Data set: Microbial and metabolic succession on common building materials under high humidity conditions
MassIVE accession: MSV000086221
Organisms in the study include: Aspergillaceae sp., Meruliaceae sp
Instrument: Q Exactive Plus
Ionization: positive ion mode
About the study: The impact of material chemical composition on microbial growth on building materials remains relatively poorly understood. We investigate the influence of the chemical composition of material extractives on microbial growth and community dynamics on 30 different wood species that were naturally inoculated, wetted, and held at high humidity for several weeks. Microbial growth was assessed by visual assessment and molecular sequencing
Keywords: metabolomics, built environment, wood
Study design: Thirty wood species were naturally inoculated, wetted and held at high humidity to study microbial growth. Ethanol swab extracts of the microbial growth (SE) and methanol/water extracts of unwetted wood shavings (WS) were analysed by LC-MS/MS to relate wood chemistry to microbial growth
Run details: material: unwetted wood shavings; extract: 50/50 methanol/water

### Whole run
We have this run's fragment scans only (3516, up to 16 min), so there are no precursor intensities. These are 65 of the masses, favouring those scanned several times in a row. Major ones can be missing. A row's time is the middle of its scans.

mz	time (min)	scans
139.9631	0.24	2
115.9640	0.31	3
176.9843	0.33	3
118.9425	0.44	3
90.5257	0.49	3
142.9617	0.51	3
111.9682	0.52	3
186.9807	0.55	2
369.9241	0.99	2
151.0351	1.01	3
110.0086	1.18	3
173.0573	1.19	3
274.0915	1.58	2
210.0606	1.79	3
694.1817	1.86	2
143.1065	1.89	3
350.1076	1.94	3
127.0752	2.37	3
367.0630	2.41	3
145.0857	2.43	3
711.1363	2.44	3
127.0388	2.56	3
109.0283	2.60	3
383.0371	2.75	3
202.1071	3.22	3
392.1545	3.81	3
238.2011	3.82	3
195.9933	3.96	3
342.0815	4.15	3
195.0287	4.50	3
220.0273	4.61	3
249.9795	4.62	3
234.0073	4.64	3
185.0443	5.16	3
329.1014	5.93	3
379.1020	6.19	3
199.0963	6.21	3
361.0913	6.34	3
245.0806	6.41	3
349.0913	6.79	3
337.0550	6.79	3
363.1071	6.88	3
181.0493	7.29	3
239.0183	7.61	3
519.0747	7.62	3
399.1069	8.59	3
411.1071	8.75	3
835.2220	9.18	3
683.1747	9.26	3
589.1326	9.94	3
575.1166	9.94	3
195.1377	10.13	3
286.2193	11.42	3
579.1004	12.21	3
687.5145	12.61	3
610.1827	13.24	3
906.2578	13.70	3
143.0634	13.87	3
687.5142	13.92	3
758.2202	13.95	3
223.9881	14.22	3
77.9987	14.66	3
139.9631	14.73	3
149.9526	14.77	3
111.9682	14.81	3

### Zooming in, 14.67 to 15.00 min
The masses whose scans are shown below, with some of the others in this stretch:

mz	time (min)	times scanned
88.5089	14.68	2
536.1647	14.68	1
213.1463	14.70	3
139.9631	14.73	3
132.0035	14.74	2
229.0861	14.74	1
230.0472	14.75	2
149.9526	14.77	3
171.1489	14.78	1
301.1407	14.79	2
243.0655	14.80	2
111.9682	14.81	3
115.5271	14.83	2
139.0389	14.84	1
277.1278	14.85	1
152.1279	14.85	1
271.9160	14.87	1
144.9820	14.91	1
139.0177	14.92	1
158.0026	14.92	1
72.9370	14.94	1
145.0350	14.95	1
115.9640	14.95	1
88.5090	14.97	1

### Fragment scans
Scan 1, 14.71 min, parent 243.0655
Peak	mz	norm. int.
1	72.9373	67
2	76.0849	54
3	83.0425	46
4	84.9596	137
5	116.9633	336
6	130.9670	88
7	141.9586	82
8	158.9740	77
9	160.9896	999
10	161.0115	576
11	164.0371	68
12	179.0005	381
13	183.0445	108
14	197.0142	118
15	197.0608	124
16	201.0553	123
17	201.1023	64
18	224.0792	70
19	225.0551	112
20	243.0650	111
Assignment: Probably not a sample metabolite as such: iron adduct ion, FeC8H17N3O2+. (p = 0.58)

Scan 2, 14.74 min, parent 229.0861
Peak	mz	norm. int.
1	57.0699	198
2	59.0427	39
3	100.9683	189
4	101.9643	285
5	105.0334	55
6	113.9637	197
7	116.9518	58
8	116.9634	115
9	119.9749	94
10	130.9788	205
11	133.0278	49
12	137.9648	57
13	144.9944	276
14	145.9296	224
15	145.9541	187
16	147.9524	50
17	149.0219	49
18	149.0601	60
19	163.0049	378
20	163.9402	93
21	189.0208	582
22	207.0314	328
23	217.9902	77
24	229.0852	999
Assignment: Likely inorganic or metal-containing ion. A better scan would help confirm this. (p = 0.78)

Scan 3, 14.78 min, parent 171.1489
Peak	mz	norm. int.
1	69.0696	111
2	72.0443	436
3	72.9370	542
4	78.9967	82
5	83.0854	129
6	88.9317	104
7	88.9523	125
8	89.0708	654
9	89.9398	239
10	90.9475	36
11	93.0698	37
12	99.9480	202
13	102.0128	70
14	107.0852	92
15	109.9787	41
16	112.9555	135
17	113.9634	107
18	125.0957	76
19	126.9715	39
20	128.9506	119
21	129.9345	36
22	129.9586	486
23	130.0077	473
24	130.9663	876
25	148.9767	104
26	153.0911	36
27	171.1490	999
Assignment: Fragments: 89.0708 C3H9N2O+, 83.0854 C6H11+, 72.0443 C3H6NO+, 69.0696 C5H9+. Composition C9H19N2O+; not identified further. Much of the strong signal is not assigned to this ion.

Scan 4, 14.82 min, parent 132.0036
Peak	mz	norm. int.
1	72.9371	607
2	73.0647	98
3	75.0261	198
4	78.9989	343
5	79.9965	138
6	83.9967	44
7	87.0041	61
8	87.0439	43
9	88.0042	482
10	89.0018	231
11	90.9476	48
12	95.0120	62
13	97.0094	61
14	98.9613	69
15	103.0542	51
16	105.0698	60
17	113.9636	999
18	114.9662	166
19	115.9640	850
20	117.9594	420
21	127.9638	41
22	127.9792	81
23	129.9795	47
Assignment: Small ions: 95.0120 C5H3O2+.

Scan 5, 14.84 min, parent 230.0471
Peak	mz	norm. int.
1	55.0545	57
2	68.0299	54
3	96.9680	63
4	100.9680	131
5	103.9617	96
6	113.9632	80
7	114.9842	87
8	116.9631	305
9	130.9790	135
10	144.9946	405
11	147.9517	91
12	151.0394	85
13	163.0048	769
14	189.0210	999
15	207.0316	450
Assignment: Likely metal adduct ion. (p = 0.51)

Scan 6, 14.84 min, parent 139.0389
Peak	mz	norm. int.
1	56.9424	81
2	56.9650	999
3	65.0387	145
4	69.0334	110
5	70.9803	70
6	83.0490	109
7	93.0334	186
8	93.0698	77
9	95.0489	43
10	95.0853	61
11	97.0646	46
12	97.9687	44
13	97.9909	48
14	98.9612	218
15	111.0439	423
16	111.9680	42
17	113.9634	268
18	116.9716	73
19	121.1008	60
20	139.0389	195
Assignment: Mass differences fit CO to 111.0439, CH2O2 to 93.0334, C2H2O3 to 65.0387. Peaks explained: 111.0439 C6H7O2+, 93.0334 C6H5O+. Composition C7H7O3+; not identified further. Much of the strong signal is not assigned to this ion.

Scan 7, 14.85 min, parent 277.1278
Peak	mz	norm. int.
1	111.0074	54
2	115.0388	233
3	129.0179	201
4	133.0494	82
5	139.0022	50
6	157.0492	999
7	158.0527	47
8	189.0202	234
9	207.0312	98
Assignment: Assigned ions: 157.0492 C7H9O4+, 133.0494 C5H9O4+, 129.0179 C5H5O4+, 115.0388 C5H7O3+, 111.0074 C5H3O3+. [M+H]+ of C12H20O7; a weak lead is Triethyl citrate, CCOC(=O)CC(O)(CC(=O)OCC)C(=O)OCC or something close to it. (p = 0.69). Likely class: Carboxylic acids and derivatives.
Structure candidates for C12H20O7 [M+H]+, most likely first: 36% Triethyl citrate, CCOC(=O)CC(O)(CC(=O)OCC)C(=O)OCC; 3% triethyl 1-hydroxypropane-1,2,3-tricarboxylate, CCOC(=O)CC(C(=O)OCC)C(O)C(=O)OCC; 3% 2,5-diethoxy-3-ethoxycarbonyl-5-oxopentanoic acid, CCOC(=O)CC(C(=O)OCC)C(OCC)C(=O)O; 58% other

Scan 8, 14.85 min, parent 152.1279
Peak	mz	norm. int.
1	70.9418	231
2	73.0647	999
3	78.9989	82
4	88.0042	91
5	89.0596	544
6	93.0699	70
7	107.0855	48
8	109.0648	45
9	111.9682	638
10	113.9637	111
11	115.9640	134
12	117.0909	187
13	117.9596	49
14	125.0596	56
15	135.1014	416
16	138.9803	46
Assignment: Mass differences fit NH3 to 135.1014, H2O + NH3 to 117.0909. Fragments: 135.1014 C6H15O3+, 117.0909 C6H13O2+, 89.0596 C4H9O2+, 73.0647 C4H9O+. Tentatively 2-(2-Ethoxyethoxy)ethanol, CCOCCOCCO (C6H14O3, [M+NH4]+). (p = 0.64). Likely class: Organooxygen compounds.
Structure candidates for C6H14O3 [M+NH4]+, most likely first: 64% 2-(2-Ethoxyethoxy)ethanol, CCOCCOCCO; 36% other

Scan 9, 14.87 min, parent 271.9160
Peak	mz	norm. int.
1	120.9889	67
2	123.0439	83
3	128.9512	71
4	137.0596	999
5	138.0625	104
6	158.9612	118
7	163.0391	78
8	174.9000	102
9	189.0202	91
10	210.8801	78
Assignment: Likely inorganic or metal-containing ion. A better scan would help confirm this. (p = 0.78)

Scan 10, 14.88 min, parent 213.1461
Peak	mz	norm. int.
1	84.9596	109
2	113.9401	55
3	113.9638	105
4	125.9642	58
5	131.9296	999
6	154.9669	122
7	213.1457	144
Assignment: Best ion formula, uncertain: C10H22NaO3+. Another ion of the same compound would help confirm this. Much of the strong signal is not assigned to this ion.

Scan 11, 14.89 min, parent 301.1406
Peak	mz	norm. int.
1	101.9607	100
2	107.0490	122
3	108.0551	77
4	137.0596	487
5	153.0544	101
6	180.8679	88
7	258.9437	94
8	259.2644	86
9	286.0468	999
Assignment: Best ion formula, uncertain: C16H22NaO4+. A better scan would help confirm this.

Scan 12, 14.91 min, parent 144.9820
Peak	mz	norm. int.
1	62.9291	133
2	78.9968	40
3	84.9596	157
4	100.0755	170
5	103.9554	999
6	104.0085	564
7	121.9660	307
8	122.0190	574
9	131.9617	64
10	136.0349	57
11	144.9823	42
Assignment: Probably not a sample metabolite as such: iron adduct ion, FeC3H7NO2+. A better scan would help confirm this. (p = 0.94)

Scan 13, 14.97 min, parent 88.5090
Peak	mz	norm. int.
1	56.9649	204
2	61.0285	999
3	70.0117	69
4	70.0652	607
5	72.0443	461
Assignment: Unknown.

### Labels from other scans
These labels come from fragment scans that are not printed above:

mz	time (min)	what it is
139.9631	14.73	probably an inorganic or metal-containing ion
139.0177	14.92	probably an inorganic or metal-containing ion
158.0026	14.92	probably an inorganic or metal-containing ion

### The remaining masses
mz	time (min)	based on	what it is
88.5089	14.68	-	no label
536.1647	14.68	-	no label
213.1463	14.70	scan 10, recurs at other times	tentatively C10H22NaO3+ (the spectrum may be mixed) (perhaps background, or a peak's tail)
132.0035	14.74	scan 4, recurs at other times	no label (perhaps background, or a peak's tail)
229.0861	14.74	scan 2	probably an inorganic or metal-containing ion
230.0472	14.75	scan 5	probably a metal adduct ion
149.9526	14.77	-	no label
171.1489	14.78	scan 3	probably C9H19N2O+ (the spectrum may be mixed)
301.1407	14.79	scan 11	tentatively C16H22NaO4+
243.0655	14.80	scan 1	probably an iron adduct ion
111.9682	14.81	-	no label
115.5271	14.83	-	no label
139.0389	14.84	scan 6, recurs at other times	probably C7H7O3+ (the spectrum may be mixed) (perhaps background, or a peak's tail)
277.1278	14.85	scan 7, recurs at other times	tentatively Triethyl citrate or an isomer, C12H20O7 [M+H]+, usually a lab contaminant (perhaps background, or a peak's tail)
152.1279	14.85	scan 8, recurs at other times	tentatively 2-(2-Ethoxyethoxy)ethanol, C6H14O3 [M+NH4]+, usually a lab contaminant (perhaps background, or a peak's tail)
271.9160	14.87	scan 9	probably an inorganic or metal-containing ion
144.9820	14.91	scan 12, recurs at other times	probably an iron adduct ion (perhaps background, or a peak's tail)
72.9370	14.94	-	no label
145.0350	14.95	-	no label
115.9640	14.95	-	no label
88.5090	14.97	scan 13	no label